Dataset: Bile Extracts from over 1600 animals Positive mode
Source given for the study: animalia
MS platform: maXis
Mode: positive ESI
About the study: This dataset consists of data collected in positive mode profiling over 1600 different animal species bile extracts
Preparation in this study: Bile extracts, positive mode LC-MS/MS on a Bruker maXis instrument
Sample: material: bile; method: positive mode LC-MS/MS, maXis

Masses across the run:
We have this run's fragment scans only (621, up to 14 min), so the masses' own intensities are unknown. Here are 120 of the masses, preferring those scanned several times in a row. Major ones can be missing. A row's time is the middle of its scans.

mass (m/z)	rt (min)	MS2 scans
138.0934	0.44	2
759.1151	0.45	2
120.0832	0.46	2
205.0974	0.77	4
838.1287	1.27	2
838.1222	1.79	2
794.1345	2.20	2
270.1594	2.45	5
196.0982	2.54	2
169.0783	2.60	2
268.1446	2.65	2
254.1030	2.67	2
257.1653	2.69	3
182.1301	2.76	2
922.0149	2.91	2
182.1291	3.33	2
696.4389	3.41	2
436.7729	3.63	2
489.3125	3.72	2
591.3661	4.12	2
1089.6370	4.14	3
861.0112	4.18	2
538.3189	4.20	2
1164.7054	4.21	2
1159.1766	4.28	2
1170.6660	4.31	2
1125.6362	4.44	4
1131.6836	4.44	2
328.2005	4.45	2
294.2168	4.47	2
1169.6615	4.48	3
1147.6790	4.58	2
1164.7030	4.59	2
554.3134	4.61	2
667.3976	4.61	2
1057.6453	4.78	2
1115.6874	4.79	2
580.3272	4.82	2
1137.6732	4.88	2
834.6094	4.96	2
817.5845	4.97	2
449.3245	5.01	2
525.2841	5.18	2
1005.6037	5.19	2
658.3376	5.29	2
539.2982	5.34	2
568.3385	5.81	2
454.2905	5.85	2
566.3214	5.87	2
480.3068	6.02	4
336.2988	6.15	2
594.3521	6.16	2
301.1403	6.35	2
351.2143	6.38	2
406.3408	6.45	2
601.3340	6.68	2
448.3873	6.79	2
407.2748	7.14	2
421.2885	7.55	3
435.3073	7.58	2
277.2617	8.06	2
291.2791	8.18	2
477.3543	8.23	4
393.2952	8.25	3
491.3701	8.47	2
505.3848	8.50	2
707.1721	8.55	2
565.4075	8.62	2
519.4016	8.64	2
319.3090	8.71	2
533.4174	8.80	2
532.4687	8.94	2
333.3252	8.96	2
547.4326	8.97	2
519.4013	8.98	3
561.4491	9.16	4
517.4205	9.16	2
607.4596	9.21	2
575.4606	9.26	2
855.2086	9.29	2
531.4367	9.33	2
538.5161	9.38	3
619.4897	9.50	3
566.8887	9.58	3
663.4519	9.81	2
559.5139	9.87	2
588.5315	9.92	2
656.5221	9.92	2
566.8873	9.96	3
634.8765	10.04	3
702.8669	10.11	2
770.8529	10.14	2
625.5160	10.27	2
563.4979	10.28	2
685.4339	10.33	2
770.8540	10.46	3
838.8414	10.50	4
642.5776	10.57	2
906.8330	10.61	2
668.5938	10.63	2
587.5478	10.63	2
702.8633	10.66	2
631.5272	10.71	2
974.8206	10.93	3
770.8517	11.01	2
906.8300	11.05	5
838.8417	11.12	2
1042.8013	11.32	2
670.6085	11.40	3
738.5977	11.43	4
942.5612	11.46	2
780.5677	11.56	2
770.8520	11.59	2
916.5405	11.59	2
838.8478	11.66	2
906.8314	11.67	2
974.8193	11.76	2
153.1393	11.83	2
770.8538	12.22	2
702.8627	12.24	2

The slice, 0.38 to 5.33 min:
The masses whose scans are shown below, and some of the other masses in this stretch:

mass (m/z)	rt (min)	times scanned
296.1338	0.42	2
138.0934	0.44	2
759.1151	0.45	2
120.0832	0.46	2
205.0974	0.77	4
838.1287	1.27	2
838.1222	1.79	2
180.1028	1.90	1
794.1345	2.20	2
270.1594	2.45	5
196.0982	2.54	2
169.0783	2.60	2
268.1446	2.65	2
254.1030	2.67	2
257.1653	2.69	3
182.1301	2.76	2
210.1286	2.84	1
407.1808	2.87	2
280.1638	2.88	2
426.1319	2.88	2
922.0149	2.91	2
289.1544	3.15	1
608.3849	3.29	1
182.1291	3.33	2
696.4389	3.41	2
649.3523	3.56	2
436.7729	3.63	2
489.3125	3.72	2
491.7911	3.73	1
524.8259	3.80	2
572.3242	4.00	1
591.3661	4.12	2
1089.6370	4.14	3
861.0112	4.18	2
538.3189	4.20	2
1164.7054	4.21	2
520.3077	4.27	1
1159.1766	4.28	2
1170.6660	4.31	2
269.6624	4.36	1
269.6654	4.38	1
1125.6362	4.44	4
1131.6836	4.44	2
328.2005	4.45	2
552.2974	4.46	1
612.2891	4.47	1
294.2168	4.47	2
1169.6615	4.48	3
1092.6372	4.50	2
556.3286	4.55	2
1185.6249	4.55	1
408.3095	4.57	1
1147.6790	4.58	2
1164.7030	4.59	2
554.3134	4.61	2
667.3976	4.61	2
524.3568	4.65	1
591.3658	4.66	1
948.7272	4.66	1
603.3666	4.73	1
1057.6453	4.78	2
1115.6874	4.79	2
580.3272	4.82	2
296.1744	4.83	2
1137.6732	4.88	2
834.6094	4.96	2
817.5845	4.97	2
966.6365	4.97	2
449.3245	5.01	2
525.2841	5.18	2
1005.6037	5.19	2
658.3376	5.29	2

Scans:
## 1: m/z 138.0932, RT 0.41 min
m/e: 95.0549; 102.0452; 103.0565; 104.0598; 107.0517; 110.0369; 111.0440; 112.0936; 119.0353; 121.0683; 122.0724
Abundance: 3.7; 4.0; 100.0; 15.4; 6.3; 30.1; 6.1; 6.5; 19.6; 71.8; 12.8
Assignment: Best ion formula, uncertain: C5H16NOS+. Another ion of the same compound would help confirm this.
Fragment ions: 103.0565: C5H11S+ (H2O + NH3 lost) | 107.0517: C4H11OS+ (CH5N lost) | 121.0683: C5H13OS+ (NH3 lost)

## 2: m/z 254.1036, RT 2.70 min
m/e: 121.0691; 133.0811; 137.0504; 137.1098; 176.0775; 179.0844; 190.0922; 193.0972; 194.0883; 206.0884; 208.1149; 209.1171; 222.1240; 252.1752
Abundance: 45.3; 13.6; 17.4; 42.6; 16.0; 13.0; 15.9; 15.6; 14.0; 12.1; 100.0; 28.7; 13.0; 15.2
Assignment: Not annotated.

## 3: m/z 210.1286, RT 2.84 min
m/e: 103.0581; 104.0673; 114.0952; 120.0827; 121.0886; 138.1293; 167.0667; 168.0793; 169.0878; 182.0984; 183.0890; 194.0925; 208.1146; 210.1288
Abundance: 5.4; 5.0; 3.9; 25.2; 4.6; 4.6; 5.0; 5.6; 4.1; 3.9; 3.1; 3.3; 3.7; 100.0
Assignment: Neutral losses: C2H4 to 182.0984.

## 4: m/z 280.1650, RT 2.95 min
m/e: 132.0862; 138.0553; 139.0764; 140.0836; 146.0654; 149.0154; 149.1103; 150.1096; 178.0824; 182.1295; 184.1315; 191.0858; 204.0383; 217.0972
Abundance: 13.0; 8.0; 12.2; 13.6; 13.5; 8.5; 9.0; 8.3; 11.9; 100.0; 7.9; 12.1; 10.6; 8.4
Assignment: Best ion formula, uncertain: C14H22N3O3+.
Fragment ions: 138.0553: C7H8NO2+ | 139.0764: C8H11O2+ | 182.1295: C9H16N3O+ (C5H6O2 lost) | 217.0972: C12H13N2O2+

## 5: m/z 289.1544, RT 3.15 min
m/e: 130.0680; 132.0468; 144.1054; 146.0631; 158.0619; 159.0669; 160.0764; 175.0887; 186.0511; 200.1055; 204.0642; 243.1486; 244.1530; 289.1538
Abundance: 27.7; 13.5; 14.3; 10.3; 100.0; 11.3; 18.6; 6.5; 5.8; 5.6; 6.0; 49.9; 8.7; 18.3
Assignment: Ion C16H21N2O3+, likely [M+H]+ of C16H20N2O3; structure open.
Fragment ions: 158.0619: C10H8NO+ | 160.0764: C10H10NO+ | 175.0887: C10H11N2O+ | 204.0642: C11H10NO3+ (C5H11N lost) | 243.1486: C15H19N2O+ (CH2O2 lost) | 289.1538: C16H21N2O3+ (precursor)

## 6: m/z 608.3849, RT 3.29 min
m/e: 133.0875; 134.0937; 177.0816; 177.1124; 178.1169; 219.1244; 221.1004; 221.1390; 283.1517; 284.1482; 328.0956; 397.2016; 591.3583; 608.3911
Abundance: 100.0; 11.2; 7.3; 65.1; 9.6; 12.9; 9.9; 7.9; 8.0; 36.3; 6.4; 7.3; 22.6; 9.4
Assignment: Composition C26H58NO14+; not identified further. Class: Organooxygen compounds.
Fragment ions: 133.0875: C6H13O3+ | 177.1124: C8H17O4+ | 219.1244: C10H19O5+ | 221.1390: C10H21O5+ | 283.1517: C22H19+ | 284.1482: C14H22NO5+ | 591.3583: C26H55O14+ (NH3 lost) | 608.3911: C26H58NO14+ (precursor)

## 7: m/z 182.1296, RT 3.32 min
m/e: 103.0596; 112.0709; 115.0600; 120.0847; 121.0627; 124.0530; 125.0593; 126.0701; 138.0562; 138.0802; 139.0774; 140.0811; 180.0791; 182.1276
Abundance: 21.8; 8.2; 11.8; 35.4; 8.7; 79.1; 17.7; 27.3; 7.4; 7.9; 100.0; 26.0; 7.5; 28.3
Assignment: Composition C9H16N3O+; not identified further. This scan alone may not settle the call. Some main peaks are unassigned, so the spectrum may be mixed.

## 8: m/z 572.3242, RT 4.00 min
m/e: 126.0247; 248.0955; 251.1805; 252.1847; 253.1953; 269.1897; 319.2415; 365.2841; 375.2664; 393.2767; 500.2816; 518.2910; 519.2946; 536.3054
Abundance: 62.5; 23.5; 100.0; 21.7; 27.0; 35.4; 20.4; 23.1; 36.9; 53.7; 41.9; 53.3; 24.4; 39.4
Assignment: Composition C29H50NO8S+; not identified further. Class: Steroids and steroid derivatives.
Fragment ions: 248.0955: C10H18NO4S+ | 251.1805: C19H23+ | 253.1953: C19H25+ | 269.1897: C19H25O+ | 365.2841: C26H37O+ | 375.2664: C27H35O+ | 393.2767: C27H37O2+ | 536.3054: C29H46NO6S+ (2 H2O lost)

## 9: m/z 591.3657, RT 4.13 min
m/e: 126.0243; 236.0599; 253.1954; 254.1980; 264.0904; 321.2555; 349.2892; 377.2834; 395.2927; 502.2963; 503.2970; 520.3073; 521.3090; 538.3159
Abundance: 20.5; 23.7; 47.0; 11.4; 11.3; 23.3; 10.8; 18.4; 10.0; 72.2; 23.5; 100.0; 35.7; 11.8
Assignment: [M+NH4]+ of C29H51NO8S; best candidate, uncertain: CC(CCC(O)C(C)C(=O)NCCS(=O)(=O)O)C1CCC2C3C(O)CC4CC(O)CCC4(C)C3CC(O)C12C. Class: Steroids and steroid derivatives.
Ranked candidates for C29H51NO8S [M+NH4]+: CC(CCC(O)C(C)C(=O)NCCS(=O)(=O)O)C1CCC2C3C(O)CC4CC(O)CCC4(C)C3CC(O)C12C 0.58 | none of these 0.42
Fragment ions: 236.0599: C8H14NO5S+ | 253.1954: C19H25+ | 264.0904: C10H18NO5S+

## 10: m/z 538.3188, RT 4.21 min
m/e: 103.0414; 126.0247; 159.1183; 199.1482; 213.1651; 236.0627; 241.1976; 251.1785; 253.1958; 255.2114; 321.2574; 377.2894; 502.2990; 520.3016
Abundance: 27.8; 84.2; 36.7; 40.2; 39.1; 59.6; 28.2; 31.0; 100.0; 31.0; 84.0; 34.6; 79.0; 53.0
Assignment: Appears at about the same time as scan 9, and the two masses fit one molecule, C29H51NO8S, as [M+NH4]+ there and [M+H-2H2O]+ here. So this ion is probably C29H48NO6S+.
Fragment ions: 159.1183: C12H15+ | 199.1482: C15H19+ | 213.1651: C16H21+ | 251.1785: C19H23+ | 253.1958: C19H25+ | 255.2114: C19H27+ | 321.2574: C24H33+ | 502.2990: C29H44NO4S+ (2 H2O lost)

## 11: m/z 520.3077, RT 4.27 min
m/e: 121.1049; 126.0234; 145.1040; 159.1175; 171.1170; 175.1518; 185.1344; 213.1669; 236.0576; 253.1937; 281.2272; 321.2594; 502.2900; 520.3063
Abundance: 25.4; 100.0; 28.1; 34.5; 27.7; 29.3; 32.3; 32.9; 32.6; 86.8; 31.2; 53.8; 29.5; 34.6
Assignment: Best ion formula, uncertain: C29H46NO5S+.
Fragment ions: 126.0234: C2H8NO3S+ | 145.1040: C8H17S+ | 159.1175: C12H15+ | 171.1170: C13H15+ | 175.1518: C10H23S+ | 185.1344: C14H17+ | 213.1669: C13H25S+ | 253.1937: C19H25+ | 281.2272: C21H29+ | 520.3063: C29H46NO5S+ (precursor)

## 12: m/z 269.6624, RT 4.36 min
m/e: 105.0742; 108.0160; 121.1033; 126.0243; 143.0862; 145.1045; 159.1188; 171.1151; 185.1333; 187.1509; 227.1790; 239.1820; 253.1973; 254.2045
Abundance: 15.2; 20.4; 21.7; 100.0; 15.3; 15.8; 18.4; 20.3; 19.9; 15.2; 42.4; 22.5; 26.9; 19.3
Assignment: Unassigned.

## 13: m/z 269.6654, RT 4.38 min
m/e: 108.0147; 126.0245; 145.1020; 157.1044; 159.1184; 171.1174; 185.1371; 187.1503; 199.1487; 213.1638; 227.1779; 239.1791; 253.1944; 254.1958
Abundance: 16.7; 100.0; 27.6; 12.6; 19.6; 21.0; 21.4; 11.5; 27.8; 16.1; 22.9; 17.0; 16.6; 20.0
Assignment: Unknown.

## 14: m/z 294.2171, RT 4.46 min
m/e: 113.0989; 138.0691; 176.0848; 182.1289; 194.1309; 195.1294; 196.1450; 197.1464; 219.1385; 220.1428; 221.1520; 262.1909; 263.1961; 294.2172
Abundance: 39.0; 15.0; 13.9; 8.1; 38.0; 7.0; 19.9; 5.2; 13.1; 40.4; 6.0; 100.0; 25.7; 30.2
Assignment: Neutral losses: CH4O to 262.1909.

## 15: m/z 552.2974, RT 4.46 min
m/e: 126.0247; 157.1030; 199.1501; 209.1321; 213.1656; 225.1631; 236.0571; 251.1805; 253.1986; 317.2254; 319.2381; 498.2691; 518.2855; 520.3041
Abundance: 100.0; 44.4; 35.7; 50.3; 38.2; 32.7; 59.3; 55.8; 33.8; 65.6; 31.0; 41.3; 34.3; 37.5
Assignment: Ion C27H47NNaO7S+, likely [M+Na]+ of C27H47NO7S; structure open. This scan alone may not settle the call.
Ranked candidates for C27H47NO7S [M+Na]+: CC(CCC(=O)NC(CO)CS(=O)(=O)O)C1CCC2C3CCC4CC(O)CCC4(C)C3CC(O)C12C 0.24 | CC(CCC(=O)NC(CO)CS(=O)(=O)O)C1CCC2C3C(O)CC4CC(O)CCC4(C)C3CCC12C (in silico) 0.09 | none of these 0.67
Fragment ions: 157.1030: C12H13+ | 213.1656: C16H21+

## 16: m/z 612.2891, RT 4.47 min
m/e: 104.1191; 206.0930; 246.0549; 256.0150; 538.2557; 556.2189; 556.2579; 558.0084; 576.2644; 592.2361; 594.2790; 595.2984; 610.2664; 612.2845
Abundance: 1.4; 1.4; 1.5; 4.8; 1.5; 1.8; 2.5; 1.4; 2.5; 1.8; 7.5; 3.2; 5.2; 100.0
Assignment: Best formula C35H41F3NO3P as [M+H]+; not identified further.
Fragment ions: 556.2189: C31H34F3NO3P+ (C4H8 lost) | 612.2845: C35H42F3NO3P+ (precursor)

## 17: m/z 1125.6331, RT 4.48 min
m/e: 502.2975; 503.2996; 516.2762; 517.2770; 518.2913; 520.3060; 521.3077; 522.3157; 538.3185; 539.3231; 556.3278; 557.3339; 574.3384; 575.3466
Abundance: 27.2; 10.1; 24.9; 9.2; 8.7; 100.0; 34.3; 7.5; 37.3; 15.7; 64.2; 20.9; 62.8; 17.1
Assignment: Composition C52H100N2NaO18P2+; not identified further. Another ion of the same compound would help confirm this. Some main peaks are unassigned, so the spectrum may be mixed.

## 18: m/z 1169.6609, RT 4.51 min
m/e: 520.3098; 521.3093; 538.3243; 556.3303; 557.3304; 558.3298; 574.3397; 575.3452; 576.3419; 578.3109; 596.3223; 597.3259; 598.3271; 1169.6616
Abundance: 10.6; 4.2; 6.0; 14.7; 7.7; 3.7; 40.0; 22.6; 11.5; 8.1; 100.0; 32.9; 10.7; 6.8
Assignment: Best ion formula, uncertain: C58H102N2NaO16S2+. Another ion of the same compound would help confirm this. Some main peaks are unassigned, so the spectrum may be mixed.

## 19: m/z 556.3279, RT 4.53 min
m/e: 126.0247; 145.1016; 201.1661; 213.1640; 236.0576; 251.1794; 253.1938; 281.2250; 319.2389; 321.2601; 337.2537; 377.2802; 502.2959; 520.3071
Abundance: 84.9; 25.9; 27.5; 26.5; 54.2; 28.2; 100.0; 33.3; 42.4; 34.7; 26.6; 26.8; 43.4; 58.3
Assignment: Ion C29H50NO7S+, likely [M+H]+ of C29H49NO7S; structure open. Class: Steroids and steroid derivatives. This scan alone may not settle the call.
Ranked candidates: CC(CCCC(C)C1CCC2C3C(O)CC4CC(=O)CCC4(C)C3CC(O)C12C)C(=O)NCCS(=O)(=O)O as [M+H]+ (in silico) 0.15 | CC(CCCC(C)C1CC(O)C2C3CC(O)C4(O)CC(O)CCC4(C)C3CCC12C)C(=O)NCCS(=O)(=O)O as [M+H-H2O]+ 0.03 | none of these 0.82
Fragment ions: 145.1016: C11H13+ | 213.1640: C16H21+ | 251.1794: C19H23+ | 253.1938: C19H25+ | 281.2250: C21H29+ | 321.2601: C21H37S+ | 520.3071: C29H46NO5S+ (2 H2O lost)

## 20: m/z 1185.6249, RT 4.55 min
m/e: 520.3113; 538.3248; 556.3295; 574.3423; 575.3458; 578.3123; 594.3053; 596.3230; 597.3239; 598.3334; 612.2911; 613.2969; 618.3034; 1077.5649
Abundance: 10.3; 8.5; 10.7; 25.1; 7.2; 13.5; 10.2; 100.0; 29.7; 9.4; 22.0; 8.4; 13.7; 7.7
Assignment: Composition C58H102KN2O16S2+; not identified further. Another ion of the same compound would help confirm this. Some main peaks are unassigned, so the spectrum may be mixed.

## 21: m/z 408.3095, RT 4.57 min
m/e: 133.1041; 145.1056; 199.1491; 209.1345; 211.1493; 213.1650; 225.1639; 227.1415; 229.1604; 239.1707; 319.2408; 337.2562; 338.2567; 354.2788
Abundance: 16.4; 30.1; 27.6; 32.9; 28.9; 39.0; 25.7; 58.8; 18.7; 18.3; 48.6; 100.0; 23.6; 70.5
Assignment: Best ion formula, uncertain: C24H42NO4+. Class: Steroids and steroid derivatives.
Fragment ions: 199.1491: C15H19+ | 209.1345: C16H17+ | 211.1493: C16H19+ | 213.1650: C16H21+ | 319.2408: C24H31+ | 337.2562: C24H33O+ | 354.2788: C24H36NO+ (3 H2O lost)

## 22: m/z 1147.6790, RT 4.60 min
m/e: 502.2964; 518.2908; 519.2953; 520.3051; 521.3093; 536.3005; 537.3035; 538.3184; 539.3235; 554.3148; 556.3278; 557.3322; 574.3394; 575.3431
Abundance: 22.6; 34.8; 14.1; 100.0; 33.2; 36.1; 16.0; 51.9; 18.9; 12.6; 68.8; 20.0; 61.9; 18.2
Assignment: Composition C58H103N2O16S2+; not identified further. Some main peaks are unassigned, so the spectrum may be mixed.

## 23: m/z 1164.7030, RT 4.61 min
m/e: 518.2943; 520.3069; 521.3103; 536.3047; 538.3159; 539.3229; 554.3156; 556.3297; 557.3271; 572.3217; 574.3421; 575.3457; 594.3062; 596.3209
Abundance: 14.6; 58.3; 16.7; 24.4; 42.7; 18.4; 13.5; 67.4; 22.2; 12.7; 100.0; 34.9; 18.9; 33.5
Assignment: Composition C58H106N3O16S2+; not identified further. Another ion of the same compound would help confirm this. Some main peaks are unassigned, so the spectrum may be mixed.

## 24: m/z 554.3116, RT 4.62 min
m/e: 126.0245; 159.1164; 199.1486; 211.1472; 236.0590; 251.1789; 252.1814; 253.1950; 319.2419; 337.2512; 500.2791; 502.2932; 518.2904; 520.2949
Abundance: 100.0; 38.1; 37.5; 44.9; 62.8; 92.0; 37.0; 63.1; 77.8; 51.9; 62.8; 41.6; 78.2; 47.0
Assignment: Best ion formula, uncertain: C29H48NO7S+.
Fragment ions: 159.1164: C12H15+ | 199.1486: C15H19+ | 211.1472: C16H19+ | 236.0590: C8H14NO5S+ | 251.1789: C19H23+ | 253.1950: C19H25+ | 337.2512: C24H33O+ | 518.2904: C29H44NO5S+ (2 H2O lost)

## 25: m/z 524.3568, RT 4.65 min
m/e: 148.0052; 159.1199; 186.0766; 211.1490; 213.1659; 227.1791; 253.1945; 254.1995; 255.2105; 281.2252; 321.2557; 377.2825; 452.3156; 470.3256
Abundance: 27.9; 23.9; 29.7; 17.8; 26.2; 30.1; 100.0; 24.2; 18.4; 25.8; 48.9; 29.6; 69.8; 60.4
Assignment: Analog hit: Varanic acid | CC(CCC(O)C(C)C(=O)O)C1CCC2C3C(O)CC4CC(O)CCC4(C)C3CC(O)C12C | [M+H]+ | delta +57.0215 | +C2H3NO. Ion C29H50NO7+, neutral C29H49NO7. The scaffold is a hypothesis.
Fragment ions: 211.1490: C16H19+ | 213.1659: C16H21+ | 227.1791: C17H23+ | 253.1945: C19H25+ | 255.2105: C19H27+ | 281.2252: C21H29+ | 452.3156: C29H42NO3+ | 470.3256: C29H44NO4+ (3 H2O lost)

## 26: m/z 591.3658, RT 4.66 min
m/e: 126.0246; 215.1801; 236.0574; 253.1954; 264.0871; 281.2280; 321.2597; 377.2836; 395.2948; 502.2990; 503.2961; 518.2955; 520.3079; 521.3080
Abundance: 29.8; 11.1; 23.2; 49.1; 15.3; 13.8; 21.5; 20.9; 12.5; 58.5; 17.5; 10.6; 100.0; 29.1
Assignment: [M+NH4]+ of C29H51NO8S; best candidate, uncertain: CC(CCC(O)C(C)C(=O)NCCS(=O)(=O)O)C1CCC2C3C(O)CC4CC(O)CCC4(C)C3CC(O)C12C. Class: Steroids and steroid derivatives.
Ranked candidates for C29H51NO8S [M+NH4]+: CC(CCC(O)C(C)C(=O)NCCS(=O)(=O)O)C1CCC2C3C(O)CC4CC(O)CCC4(C)C3CC(O)C12C 0.58 | none of these 0.42
Fragment ions: 215.1801: C16H23+ | 253.1954: C19H25+ | 502.2990: C29H44NO4S+ | 503.2961: C28H43N2O4S+ | 521.3080: C28H45N2O5S+

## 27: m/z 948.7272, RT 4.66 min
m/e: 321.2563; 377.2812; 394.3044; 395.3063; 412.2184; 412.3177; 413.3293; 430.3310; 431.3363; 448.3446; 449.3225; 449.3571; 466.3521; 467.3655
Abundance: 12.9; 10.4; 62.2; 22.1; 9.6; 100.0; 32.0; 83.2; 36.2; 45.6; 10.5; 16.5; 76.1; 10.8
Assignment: Best ion formula, uncertain: C54H98N3O10+. Another ion of the same compound would help confirm this.
Fragment ions: 377.2812: C22H37N2O3+ | 412.2184: C17H34NO10+ | 412.3177: C22H42N3O4+ | 413.3293: C24H45O5+ | 448.3446: C27H46NO4+

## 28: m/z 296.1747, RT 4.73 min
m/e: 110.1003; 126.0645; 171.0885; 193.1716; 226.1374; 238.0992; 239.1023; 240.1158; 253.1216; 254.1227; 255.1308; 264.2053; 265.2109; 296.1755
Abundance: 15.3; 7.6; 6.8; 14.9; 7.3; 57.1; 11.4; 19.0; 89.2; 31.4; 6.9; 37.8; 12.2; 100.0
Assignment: Best ion formula, uncertain: C18H22N3O+.
Ranked candidates for C18H21N3O [M+H]+: N-ethyl-7-ethylimino-2,8-dimethylphenoxazin-3-amine, CCN=c1cc2oc3cc(NCC)c(C)cc3nc-2cc1C 0.15 | none of these 0.85
Fragment ions: 238.0992: C14H12N3O+ (C4H10 lost) | 240.1158: C14H14N3O+ (C4H8 lost) | 296.1755: C18H22N3O+ (precursor)

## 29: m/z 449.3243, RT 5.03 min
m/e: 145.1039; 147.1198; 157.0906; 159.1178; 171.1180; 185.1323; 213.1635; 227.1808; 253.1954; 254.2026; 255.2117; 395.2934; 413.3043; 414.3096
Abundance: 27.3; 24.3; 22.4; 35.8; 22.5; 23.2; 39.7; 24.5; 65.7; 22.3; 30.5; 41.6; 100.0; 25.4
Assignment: [M+H-H2O]+, C27H46O6, CC(CCC(O)C(C)C(=O)O)C1CCC2C3C(O)CC4CC(O)CCC4(C)C3CC(O)C12C, Varanic acid [level 2] A positional isomer or stereoisomer could give the same spectrum. (Lipids and lipid-like molecules / Steroids and steroid derivatives).
Fragment ions: 159.1178: C12H15+ | 171.1180: C13H15+ | 185.1323: C14H17+ | 213.1635: C16H21+ | 227.1808: C17H23+ | 255.2117: C19H27+ | 395.2934: C27H39O2+ (3 H2O lost) | 413.3043: C27H41O3+ (2 H2O lost)

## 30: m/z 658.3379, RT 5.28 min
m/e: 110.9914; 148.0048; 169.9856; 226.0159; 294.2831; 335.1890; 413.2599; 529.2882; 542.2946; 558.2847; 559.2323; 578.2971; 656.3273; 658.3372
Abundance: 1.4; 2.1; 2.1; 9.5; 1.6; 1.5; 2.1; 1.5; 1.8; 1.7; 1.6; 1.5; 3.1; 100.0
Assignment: Formula candidates: C39H48NO8+ 0.17; C36H52NO8S+ 0.11.

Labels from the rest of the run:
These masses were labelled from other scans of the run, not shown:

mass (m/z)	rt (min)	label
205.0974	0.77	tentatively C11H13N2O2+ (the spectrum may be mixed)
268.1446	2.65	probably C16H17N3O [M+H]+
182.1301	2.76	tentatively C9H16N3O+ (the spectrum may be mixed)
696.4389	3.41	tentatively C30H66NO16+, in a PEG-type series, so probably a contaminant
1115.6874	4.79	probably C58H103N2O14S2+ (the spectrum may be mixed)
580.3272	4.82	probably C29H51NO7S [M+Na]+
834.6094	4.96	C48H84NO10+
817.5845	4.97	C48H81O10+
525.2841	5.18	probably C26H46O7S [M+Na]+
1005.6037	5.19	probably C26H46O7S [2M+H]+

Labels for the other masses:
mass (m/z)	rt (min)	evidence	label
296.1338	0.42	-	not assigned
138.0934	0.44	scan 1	tentatively C5H16NOS+
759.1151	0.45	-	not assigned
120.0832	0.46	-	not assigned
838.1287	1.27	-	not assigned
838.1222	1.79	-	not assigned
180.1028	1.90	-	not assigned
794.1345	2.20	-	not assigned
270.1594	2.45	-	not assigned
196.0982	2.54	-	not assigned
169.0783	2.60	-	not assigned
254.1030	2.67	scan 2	not assigned
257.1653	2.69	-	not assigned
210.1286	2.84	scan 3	not assigned
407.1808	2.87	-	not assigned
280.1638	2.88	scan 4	tentatively C14H22N3O3+
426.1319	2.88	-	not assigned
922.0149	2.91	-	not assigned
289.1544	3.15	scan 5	probably C16H20N2O3 [M+H]+
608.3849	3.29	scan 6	C26H58NO14+, in a PEG-type series, so probably a contaminant
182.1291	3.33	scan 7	probably C9H16N3O+ (the spectrum may be mixed)
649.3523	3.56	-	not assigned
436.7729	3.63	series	probably a PEG-type polymer or detergent, one of a series with steps of C2H4O
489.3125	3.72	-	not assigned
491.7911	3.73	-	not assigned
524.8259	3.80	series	probably a PEG-type polymer or detergent, one of a series with steps of C2H4O
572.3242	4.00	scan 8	C29H50NO8S+
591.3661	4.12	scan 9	tentatively CC(CCC(O)C(C)C(=O)NCCS(=O)(=O)O)C1CCC2C3C(O)CC4CC(O)CCC4(C)C3CC(O)C12C, C29H51NO8S [M+NH4]+
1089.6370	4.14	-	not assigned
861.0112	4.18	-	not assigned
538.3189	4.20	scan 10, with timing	probably [M+H-2H2O]+ of the molecule that gives 591.3661 (C29H51NO8S)
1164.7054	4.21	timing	probably [2M+NH4]+ of the molecule that gives 591.3661 (C29H51NO8S)
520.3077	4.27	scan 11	tentatively C29H46NO5S+
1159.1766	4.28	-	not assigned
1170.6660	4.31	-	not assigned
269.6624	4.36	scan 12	not assigned
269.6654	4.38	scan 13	not assigned
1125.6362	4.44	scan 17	probably C52H100N2NaO18P2+ (the spectrum may be mixed)
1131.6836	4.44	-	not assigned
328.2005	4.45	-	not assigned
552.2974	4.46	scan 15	probably C27H47NO7S [M+Na]+
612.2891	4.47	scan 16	probably C35H41F3NO3P [M+H]+
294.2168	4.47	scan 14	not assigned
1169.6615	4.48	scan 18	tentatively C58H102N2NaO16S2+ (the spectrum may be mixed)
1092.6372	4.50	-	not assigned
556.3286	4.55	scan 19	probably C29H49NO7S [M+H]+
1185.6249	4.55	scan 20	probably C58H102KN2O16S2+ (the spectrum may be mixed)
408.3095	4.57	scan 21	tentatively C24H42NO4+
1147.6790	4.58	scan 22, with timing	probably [2M+H]+ of the molecule that gives 591.3658 (C29H51NO8S)
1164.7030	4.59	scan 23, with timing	probably [2M+NH4]+ of the molecule that gives 591.3658 (C29H51NO8S)
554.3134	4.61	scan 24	tentatively C29H48NO7S+
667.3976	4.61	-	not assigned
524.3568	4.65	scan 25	probably C29H49NO7 [M+H]+
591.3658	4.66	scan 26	tentatively CC(CCC(O)C(C)C(=O)NCCS(=O)(=O)O)C1CCC2C3C(O)CC4CC(O)CCC4(C)C3CC(O)C12C, C29H51NO8S [M+NH4]+
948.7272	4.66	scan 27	tentatively C54H98N3O10+
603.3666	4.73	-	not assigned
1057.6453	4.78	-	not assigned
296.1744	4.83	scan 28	tentatively C18H22N3O+
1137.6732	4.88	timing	probably [2M+Na]+ of the molecule that gives 580.3272 (C29H51NO7S)
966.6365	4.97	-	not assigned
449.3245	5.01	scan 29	putatively Varanic acid, C27H46O6 [M+H-H2O]+
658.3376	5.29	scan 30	not assigned

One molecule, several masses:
- At 4.12 min, 3 masses probably come from one molecule, tentatively CC(CCC(O)C(C)C(=O)NCCS(=O)(=O)O)C1CCC2C3C(O)CC4CC(O)CCC4(C)C3CC(O)C12C (C29H51NO8S): 591.3661 [M+NH4]+, 538.3189 [M+H-2H2O]+ and 1164.7054 [2M+NH4]+.
- At 4.66 min, 3 masses probably come from one molecule, tentatively CC(CCC(O)C(C)C(=O)NCCS(=O)(=O)O)C1CCC2C3C(O)CC4CC(O)CCC4(C)C3CC(O)C12C (C29H51NO8S): 591.3658 [M+NH4]+, 1147.6790 [2M+H]+ and 1164.7030 [2M+NH4]+.
- At 4.82 min, 2 masses probably come from one molecule, C29H51NO7S: 580.3272 [M+Na]+ and 1137.6732 [2M+Na]+.